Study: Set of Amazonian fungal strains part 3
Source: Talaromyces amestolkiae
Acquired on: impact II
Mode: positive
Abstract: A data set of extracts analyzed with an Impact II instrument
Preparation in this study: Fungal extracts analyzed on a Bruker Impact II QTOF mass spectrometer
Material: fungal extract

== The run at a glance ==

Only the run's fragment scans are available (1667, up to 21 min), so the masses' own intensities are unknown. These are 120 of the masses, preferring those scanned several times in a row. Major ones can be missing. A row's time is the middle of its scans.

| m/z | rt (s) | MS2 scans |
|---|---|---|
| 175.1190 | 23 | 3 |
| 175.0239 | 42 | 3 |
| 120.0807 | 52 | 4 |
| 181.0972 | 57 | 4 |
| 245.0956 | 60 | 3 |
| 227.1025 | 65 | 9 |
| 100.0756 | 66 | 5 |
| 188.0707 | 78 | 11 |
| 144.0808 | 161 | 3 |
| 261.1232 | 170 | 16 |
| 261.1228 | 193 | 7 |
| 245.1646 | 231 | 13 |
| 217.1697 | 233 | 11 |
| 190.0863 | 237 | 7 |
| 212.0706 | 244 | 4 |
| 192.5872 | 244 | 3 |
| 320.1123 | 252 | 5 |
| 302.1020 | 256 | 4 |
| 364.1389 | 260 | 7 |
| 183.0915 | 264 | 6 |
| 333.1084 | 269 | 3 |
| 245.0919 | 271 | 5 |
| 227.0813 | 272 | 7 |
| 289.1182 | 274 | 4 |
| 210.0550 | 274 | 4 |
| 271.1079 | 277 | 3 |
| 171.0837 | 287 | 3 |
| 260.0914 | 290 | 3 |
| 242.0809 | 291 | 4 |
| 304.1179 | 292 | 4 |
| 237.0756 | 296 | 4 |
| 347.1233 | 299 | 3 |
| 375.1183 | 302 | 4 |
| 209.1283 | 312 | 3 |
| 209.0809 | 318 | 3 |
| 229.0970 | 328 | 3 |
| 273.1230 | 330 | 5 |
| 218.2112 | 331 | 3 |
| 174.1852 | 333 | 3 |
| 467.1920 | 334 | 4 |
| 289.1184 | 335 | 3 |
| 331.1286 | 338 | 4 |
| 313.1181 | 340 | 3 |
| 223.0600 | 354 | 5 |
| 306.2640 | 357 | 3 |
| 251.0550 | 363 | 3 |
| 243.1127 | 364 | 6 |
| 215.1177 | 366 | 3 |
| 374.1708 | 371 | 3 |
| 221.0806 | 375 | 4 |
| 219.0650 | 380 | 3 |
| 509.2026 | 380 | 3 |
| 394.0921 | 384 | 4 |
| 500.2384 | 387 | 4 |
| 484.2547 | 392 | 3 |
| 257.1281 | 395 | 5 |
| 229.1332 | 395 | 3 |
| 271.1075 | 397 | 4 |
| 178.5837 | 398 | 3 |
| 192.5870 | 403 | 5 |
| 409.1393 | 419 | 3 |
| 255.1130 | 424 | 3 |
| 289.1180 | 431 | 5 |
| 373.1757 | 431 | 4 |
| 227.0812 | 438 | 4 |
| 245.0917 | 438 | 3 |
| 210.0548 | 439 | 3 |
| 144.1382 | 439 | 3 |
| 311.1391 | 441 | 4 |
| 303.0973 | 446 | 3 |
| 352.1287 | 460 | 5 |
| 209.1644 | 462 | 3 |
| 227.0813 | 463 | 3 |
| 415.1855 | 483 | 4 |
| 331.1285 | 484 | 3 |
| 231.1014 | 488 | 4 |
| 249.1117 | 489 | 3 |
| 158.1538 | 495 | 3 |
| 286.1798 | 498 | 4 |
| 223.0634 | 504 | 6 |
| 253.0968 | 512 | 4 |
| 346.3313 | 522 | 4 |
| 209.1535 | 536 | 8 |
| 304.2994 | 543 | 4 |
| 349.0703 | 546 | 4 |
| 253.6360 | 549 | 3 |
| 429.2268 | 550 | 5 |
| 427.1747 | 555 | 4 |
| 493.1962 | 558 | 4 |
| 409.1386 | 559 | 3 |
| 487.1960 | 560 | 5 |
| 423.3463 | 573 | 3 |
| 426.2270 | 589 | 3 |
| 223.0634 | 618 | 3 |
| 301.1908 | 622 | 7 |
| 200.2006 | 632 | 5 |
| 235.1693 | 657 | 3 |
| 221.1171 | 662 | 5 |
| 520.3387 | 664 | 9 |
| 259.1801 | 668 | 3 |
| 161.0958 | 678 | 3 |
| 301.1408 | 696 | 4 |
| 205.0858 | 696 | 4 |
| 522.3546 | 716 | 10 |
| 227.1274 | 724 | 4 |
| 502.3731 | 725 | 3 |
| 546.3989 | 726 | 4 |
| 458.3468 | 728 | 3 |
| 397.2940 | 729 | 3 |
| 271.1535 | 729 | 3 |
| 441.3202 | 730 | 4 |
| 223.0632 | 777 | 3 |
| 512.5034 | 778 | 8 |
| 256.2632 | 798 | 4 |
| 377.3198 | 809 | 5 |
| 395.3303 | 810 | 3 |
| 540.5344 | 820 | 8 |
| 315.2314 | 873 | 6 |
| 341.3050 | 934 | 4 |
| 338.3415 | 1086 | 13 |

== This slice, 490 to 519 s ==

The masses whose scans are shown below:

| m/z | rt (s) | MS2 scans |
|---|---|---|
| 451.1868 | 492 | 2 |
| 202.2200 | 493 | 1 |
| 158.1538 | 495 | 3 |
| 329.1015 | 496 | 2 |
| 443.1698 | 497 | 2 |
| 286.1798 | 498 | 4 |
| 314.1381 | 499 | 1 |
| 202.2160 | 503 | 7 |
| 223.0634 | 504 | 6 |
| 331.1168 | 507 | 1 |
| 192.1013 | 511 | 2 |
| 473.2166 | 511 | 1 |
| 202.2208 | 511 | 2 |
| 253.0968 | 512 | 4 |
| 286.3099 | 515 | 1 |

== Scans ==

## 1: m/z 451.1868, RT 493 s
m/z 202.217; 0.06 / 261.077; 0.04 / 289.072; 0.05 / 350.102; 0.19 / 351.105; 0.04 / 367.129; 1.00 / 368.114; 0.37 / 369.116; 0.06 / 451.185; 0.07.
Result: Tentative formulas, best first: C25H27N2O6+ 0.11. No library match.

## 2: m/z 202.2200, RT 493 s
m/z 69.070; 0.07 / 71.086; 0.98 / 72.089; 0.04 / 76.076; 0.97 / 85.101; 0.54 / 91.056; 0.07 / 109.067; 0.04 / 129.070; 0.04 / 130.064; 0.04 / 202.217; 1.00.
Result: No confident formula. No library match.

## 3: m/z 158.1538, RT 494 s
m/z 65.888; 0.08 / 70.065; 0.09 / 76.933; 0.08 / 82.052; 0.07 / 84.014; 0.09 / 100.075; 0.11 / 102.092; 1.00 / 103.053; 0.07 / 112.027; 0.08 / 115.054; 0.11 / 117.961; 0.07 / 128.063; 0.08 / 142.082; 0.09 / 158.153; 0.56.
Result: Ion C9H20NO+, likely [M+H]+ of C9H19NO; structure open. Estimated probability 0.76.
Fragment ions:
- 70.065 = C4H8N+
- 100.075 = C5H10NO+
- 102.092 = C5H12NO+
- 158.153 = C9H20NO+ precursor

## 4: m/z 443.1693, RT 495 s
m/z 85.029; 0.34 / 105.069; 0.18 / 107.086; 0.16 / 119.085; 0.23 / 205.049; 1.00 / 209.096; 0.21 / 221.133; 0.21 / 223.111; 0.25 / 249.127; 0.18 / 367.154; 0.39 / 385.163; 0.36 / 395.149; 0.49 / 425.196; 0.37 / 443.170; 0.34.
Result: Ion formula C24H27O8+; adduct and structure open. Estimated probability 1.00. Class: Furopyrans.
Fragment ions:
- 85.029 = C4H5O2+
- 105.069 = C8H9+
- 107.086 = C8H11+
- 119.085 = C9H11+
- 205.049 = C11H9O4+
- 209.096 = C15H13O+
- 221.133 = C17H17+
- 223.111 = C16H15O+
- 249.127 = C18H17O+
- 367.154 = C22H23O5+
- 385.163 = C22H25O6+
- 395.149 = C23H23O6+
- 443.170 = C24H27O8+ precursor

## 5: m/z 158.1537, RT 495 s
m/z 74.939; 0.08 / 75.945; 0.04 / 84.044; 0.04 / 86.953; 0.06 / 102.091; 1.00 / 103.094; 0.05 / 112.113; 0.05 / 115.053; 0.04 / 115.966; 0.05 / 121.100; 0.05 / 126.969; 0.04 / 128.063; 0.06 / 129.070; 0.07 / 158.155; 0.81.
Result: Ion C9H20NO+, likely [M+H]+ of C9H19NO; structure open. Estimated probability 0.82.
Fragment ions:
- 102.091 = C5H12NO+
- 112.113 = C7H14N+
- 158.155 = C9H20NO+ precursor

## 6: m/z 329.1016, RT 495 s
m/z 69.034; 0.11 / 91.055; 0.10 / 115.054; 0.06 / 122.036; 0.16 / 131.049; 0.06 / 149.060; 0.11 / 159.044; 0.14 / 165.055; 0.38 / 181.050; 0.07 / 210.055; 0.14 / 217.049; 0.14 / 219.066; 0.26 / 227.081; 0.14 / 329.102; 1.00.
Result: Ion formula C18H17O6+; adduct and structure open. Estimated probability 0.99.
Fragment ions:
- 69.034 = C4H5O+
- 91.055 = C7H7+
- 115.054 = C9H7+
- 122.036 = C7H6O2+•
- 131.049 = C9H7O+
- 149.060 = C9H9O2+
- 159.044 = C10H7O2+
- 165.055 = C9H9O3+
- 181.050 = C9H9O4+
- 217.049 = C12H9O4+
- 219.066 = C12H11O4+
- 329.102 = C18H17O6+ precursor

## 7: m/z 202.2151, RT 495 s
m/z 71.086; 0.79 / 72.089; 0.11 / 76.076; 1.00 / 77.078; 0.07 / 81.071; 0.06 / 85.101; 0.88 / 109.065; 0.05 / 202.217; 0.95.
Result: Ion C12H28NO+, likely [M+H]+ of C12H27NO; structure open. Estimated probability 0.87.
Fragment ions:
- 71.086 = C5H11+
- 76.076 = C3H10NO+
- 81.071 = C6H9+
- 85.101 = C6H13+
- 202.217 = C12H28NO+ precursor

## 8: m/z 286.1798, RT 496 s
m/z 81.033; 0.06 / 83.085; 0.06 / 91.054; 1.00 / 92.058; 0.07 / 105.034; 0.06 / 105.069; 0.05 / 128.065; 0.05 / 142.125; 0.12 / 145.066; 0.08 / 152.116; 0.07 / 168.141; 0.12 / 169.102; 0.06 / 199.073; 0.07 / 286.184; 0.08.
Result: Ion formula C18H24NO2+; adduct and structure open. Estimated probability 0.99.
Fragment ions:
- 81.033 = C5H5O+
- 83.085 = C6H11+
- 91.054 = C7H7+
- 105.034 = C7H5O+
- 105.069 = C8H9+
- 145.066 = C10H9O+
- 169.102 = C13H13+

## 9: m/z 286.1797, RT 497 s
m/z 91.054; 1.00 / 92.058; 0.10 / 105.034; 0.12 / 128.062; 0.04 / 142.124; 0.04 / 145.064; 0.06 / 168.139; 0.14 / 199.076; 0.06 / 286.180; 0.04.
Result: Ion C18H24NO2+, likely [M+H]+ of C18H23NO2; structure open. Estimated probability 0.72.
Fragment ions:
- 91.054 = C7H7+
- 105.034 = C7H5O+
- 142.124 = C8H16NO+
- 145.064 = C10H9O+
- 168.139 = C10H18NO+
- 199.076 = C13H11O2+
- 286.180 = C18H24NO2+ precursor

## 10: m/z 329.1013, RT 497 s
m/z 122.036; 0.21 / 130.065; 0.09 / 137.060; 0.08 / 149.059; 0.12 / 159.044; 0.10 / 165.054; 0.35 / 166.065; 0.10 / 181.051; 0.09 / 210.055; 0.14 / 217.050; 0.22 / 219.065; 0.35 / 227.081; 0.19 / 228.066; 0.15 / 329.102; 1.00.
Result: Ion formula C18H17O6+; adduct and structure open. Estimated probability 0.99.
Fragment ions:
- 122.036 = C7H6O2+•
- 137.060 = C8H9O2+
- 149.059 = C9H9O2+
- 159.044 = C10H7O2+
- 165.054 = C9H9O3+
- 217.050 = C12H9O4+
- 219.065 = C12H11O4+
- 329.102 = C18H17O6+ precursor

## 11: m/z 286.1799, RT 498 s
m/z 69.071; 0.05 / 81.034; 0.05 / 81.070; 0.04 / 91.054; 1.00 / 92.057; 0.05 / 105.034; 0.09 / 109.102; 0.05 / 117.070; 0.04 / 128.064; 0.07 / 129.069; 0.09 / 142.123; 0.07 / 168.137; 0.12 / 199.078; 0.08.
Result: Ion formula C18H24NO2+; adduct and structure open. Estimated probability 1.00.
Fragment ions:
- 69.071 = C5H9+
- 81.034 = C5H5O+
- 81.070 = C6H9+
- 91.054 = C7H7+
- 105.034 = C7H5O+
- 109.102 = C8H13+
- 117.070 = C9H9+
- 129.069 = C10H9+
- 142.123 = C8H16NO+

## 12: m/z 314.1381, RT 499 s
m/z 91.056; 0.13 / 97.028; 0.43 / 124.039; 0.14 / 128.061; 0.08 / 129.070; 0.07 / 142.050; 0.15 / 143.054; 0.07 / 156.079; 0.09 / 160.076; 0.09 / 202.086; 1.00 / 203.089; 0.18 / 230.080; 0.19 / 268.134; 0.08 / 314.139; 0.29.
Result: Ion C18H20NO4+, likely [M+H]+ of C18H19NO4; structure open. Estimated probability 0.82.
Fragment ions:
- 97.028 = C5H5O2+
- 124.039 = C6H6NO2+
- 129.070 = C10H9+
- 142.050 = C6H8NO3+
- 160.076 = C10H10NO+
- 202.086 = C12H12NO2+
- 230.080 = C13H12NO3+
- 268.134 = C17H18NO2+
- 314.139 = C18H20NO4+ precursor

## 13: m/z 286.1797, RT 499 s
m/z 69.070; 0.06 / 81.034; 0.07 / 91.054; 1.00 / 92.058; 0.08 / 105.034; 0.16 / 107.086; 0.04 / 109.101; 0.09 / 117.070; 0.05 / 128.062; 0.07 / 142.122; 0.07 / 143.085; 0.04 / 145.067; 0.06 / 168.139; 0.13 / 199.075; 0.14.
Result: Ion C18H24NO2+, likely [M+H]+ of C18H23NO2; structure open. Estimated probability 0.73.
Fragment ions:
- 69.070 = C5H9+
- 81.034 = C5H5O+
- 91.054 = C7H7+
- 105.034 = C7H5O+
- 107.086 = C8H11+
- 109.101 = C8H13+
- 117.070 = C9H9+
- 142.122 = C8H16NO+
- 143.085 = C11H11+
- 168.139 = C10H18NO+
- 199.075 = C13H11O2+

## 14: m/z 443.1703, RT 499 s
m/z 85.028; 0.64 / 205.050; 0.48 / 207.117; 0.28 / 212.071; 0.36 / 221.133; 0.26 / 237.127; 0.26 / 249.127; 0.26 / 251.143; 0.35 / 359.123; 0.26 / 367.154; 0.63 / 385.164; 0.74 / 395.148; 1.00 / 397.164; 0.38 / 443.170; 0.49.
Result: [M+H]+ of C24H26O8. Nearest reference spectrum berkeleyacetal C, CC1OC2OC(=O)C3(C)CC4C5(CO5)C5=CC(=O)OC(C)(C)C5=CC(=O)C4(C)C(C1=O)C23; the fit is partial, so an isomer is as likely. (Furopyrans).
Fragment ions:
- 207.117 = C16H15+
- 221.133 = C17H17+
- 237.127 = C17H17O+
- 249.127 = C18H17O+
- 251.143 = C18H19O+
- 367.154 = C22H23O5+
- 385.164 = C22H25O6+
- 395.148 = C23H23O6+
- 397.164 = C23H25O6+
- 443.170 = C24H27O8+ precursor

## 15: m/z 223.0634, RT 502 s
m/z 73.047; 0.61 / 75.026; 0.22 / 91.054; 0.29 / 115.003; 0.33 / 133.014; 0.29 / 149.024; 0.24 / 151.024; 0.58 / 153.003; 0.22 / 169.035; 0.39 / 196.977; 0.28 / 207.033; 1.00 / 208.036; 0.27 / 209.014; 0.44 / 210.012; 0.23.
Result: Ion formula C9H19S3+; adduct and structure open. This scan alone may not settle the call. Some main peaks are unassigned, so the spectrum may be mixed.

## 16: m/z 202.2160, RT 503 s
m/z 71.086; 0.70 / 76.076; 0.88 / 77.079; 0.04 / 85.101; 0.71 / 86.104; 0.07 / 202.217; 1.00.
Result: Ion C12H28NO+, likely [M+H]+ of C12H27NO; structure open. Estimated probability 0.97.
Fragment ions:
- 71.086 = C5H11+
- 76.076 = C3H10NO+
- 85.101 = C6H13+
- 202.217 = C12H28NO+ precursor

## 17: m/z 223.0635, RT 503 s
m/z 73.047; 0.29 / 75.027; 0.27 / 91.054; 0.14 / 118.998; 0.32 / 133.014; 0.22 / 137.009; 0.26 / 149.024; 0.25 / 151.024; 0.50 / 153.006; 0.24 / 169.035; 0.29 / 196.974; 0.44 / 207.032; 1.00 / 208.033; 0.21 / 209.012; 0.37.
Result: Ion formula C9H19S3+; adduct and structure open. This scan alone may not settle the call. Some main peaks are unassigned, so the spectrum may be mixed.

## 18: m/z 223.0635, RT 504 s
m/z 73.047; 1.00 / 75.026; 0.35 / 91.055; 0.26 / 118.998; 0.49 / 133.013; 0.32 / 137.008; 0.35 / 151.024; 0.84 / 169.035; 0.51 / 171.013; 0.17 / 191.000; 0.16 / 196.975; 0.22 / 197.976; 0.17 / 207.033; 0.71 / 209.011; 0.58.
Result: Ion C9H19S3+, likely [M+H]+ of C9H18S3; structure open. Some main peaks are unassigned, so the spectrum may be mixed.

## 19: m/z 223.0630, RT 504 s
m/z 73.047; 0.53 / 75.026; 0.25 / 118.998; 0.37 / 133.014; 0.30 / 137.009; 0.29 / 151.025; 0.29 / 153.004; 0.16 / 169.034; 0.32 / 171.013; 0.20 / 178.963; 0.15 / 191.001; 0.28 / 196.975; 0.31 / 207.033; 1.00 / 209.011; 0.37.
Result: Ion formula C9H19S3+; adduct and structure open. This scan alone may not settle the call. Some main peaks are unassigned, so the spectrum may be mixed.

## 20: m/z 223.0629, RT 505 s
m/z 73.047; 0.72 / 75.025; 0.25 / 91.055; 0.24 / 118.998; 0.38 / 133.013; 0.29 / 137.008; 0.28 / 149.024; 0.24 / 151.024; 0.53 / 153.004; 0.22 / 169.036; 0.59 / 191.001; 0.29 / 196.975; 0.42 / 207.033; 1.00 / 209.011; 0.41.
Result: Ion formula C9H19S3+; adduct and structure open. This scan alone may not settle the call. Some main peaks are unassigned, so the spectrum may be mixed.

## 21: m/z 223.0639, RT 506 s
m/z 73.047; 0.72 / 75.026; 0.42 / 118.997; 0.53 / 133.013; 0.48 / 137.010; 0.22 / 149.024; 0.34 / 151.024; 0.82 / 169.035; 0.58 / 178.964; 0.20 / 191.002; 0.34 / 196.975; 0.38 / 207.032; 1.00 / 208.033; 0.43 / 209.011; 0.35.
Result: Ion C9H19S3+, likely [M+H]+ of C9H18S3; structure open. Some main peaks are unassigned, so the spectrum may be mixed.

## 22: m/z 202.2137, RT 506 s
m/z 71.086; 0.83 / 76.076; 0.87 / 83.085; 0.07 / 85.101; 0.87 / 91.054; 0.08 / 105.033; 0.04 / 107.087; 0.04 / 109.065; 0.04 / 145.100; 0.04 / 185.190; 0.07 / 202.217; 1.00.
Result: Ion C12H28NO+, likely [M+H]+ of C12H27NO; structure open. Estimated probability 0.87.
Fragment ions:
- 71.086 = C5H11+
- 76.076 = C3H10NO+
- 83.085 = C6H11+
- 85.101 = C6H13+
- 185.190 = C12H25O+
- 202.217 = C12H28NO+ precursor

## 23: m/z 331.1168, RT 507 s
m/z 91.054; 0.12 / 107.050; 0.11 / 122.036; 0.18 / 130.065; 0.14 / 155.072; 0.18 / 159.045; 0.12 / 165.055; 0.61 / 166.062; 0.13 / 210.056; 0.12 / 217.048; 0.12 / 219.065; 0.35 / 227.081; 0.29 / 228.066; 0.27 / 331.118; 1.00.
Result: Ion formula probably C18H19O6+. Estimated probability 0.88.
Ranked candidates for C18H18O6 [M+H]+:
- Veratril, COc1ccc(C(=O)C(=O)c2ccc(OC)c(OC)c2)cc1OC 0.15
- 1,2-bis(3,5-dimethoxyphenyl)ethane-1,2-dione, COc1cc(OC)cc(C(=O)C(=O)c2cc(OC)cc(OC)c2)c1 0.04
- other 0.81
Fragment ions:
- 91.054 = C7H7+
- 107.050 = C7H7O+
- 122.036 = C7H6O2+•
- 159.045 = C10H7O2+
- 165.055 = C9H9O3+
- 166.062 = C9H10O3+•
- 219.065 = C12H11O4+
- 331.118 = C18H19O6+ precursor

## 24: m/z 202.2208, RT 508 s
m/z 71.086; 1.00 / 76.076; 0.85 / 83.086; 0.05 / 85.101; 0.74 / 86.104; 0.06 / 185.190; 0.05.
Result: No confident formula. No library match.

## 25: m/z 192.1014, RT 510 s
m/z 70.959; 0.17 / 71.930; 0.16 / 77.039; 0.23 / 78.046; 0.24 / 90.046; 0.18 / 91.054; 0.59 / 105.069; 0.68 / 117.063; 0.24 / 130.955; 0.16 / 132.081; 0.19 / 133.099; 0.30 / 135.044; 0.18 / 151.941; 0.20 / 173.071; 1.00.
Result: Ion formula C11H14NO2+; adduct and structure open. Some main peaks are unassigned, so the spectrum may be mixed.

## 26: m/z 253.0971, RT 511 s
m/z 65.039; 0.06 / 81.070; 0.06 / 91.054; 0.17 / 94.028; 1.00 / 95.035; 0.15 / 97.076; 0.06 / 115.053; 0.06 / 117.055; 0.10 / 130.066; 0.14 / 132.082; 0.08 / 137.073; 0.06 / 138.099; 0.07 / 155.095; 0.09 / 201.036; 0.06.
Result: Ion formula probably C15H13N2O2+. Estimated probability 0.84.
Fragment ions:
- 65.039 = C5H5+
- 91.054 = C7H7+
- 94.028 = C5H4NO+
- 115.053 = C9H7+

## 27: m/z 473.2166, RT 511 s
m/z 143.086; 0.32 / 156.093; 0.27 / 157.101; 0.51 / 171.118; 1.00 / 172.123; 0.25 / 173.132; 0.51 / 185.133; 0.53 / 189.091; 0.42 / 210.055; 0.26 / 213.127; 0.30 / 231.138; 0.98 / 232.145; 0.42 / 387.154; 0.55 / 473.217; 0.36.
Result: Ion formula probably C26H33O8+. Estimated probability 0.79.
Fragment ions:
- 143.086 = C11H11+
- 156.093 = C12H12+•
- 157.101 = C12H13+
- 171.118 = C13H15+
- 173.132 = C13H17+
- 185.133 = C14H17+
- 189.091 = C12H13O2+
- 213.127 = C15H17O+
- 231.138 = C15H19O2+
- 473.217 = C26H33O8+ precursor

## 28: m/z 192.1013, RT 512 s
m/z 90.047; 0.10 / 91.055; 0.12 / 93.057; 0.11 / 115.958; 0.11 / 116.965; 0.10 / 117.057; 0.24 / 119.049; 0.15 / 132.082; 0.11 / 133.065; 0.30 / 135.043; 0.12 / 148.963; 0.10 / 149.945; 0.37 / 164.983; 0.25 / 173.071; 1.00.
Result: Ion formula probably C11H14NO2+. Some main peaks are unassigned, so the spectrum may be mixed.

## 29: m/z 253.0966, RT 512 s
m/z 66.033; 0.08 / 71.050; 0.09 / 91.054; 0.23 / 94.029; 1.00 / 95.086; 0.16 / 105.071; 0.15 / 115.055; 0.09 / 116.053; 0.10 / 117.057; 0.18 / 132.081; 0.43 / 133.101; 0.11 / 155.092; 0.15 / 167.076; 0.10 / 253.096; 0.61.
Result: Ion C15H13N2O2+, likely [M+H]+ of C15H12N2O2; structure open. Estimated probability 0.79.
Fragment ions:
- 66.033 = C4H4N+
- 71.050 = C4H7O+
- 91.054 = C7H7+
- 94.029 = C5H4NO+
- 115.055 = C9H7+
- 117.057 = C8H7N+•
- 132.081 = C9H10N+
- 253.096 = C15H13N2O2+ precursor

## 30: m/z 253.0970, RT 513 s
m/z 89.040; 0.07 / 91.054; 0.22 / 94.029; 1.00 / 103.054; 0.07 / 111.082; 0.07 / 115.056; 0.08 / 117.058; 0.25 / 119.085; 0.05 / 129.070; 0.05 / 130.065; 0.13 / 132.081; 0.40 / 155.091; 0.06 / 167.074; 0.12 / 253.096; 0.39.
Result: Ion C15H13N2O2+, likely [M+H]+ of C15H12N2O2; structure open. Estimated probability 0.77.
Fragment ions:
- 91.054 = C7H7+
- 94.029 = C5H4NO+
- 103.054 = C8H7+
- 117.058 = C8H7N+•
- 129.070 = C10H9+
- 130.065 = C9H8N+
- 132.081 = C9H10N+
- 167.074 = C12H9N+•
- 253.096 = C15H13N2O2+ precursor

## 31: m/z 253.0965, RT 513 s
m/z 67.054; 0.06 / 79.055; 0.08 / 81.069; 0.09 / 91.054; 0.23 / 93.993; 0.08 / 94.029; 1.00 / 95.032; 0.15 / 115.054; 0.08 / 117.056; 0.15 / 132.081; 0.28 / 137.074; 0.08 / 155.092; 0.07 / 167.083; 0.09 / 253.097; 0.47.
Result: Ion C15H13N2O2+, likely [M+H]+ of C15H12N2O2; structure open. Estimated probability 0.81.
Fragment ions:
- 67.054 = C5H7+
- 79.055 = C6H7+
- 91.054 = C7H7+
- 93.993 = C4NO2+
- 94.029 = C5H4NO+
- 115.054 = C9H7+
- 132.081 = C9H10N+
- 253.097 = C15H13N2O2+ precursor

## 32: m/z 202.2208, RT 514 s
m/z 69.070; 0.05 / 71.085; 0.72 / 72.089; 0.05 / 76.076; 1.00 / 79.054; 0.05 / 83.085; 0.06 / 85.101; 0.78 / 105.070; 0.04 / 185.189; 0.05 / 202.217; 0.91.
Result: No confident formula. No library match.

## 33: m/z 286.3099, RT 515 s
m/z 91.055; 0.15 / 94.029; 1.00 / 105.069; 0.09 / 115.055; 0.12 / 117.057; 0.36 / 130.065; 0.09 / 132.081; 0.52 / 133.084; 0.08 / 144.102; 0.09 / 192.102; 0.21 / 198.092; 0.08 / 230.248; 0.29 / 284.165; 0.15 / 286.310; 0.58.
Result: Ion formula probably C18H40NO+.

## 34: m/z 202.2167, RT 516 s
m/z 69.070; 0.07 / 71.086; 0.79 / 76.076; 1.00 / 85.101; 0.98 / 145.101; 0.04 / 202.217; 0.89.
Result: Ion C12H28NO+, likely [M+H]+ of C12H27NO; structure open. Estimated probability 0.97.
Fragment ions:
- 69.070 = C5H9+
- 71.086 = C5H11+
- 76.076 = C3H10NO+
- 85.101 = C6H13+
- 202.217 = C12H28NO+ precursor

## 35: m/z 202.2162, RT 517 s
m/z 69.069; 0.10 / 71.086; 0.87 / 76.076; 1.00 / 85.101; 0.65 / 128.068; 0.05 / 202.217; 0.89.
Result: Ion C12H28NO+, likely [M+H]+ of C12H27NO; structure open. Estimated probability 0.97.
Fragment ions:
- 69.069 = C5H9+
- 71.086 = C5H11+
- 76.076 = C3H10NO+
- 85.101 = C6H13+
- 202.217 = C12H28NO+ precursor

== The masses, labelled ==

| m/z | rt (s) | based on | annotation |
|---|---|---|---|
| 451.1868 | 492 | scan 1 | unknown |
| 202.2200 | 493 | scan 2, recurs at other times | unknown (perhaps background, or a peak's tail) |
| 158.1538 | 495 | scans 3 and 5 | probably C9H19NO [M+H]+ |
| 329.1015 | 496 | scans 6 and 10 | C18H17O6+ |
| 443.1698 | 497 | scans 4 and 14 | tentatively berkeleyacetal C or an isomer, C24H26O8 [M+H]+ |
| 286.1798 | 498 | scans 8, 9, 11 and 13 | probably C18H23NO2 [M+H]+ |
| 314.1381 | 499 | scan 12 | probably C18H19NO4 [M+H]+ |
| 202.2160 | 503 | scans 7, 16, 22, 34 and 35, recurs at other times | probably C12H27NO [M+H]+ (perhaps background, or a peak's tail) |
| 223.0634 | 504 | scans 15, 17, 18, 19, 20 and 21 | probably C9H18S3 [M+H]+ (the spectrum may be mixed) |
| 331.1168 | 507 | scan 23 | tentatively C18H19O6+ |
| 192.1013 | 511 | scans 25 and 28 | probably C11H14NO2+ (the spectrum may be mixed) |
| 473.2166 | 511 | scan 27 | tentatively C26H33O8+ |
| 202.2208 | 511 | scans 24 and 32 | unknown |
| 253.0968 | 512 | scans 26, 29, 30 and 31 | probably C15H12N2O2 [M+H]+ |
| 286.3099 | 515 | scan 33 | tentatively C18H40NO+ |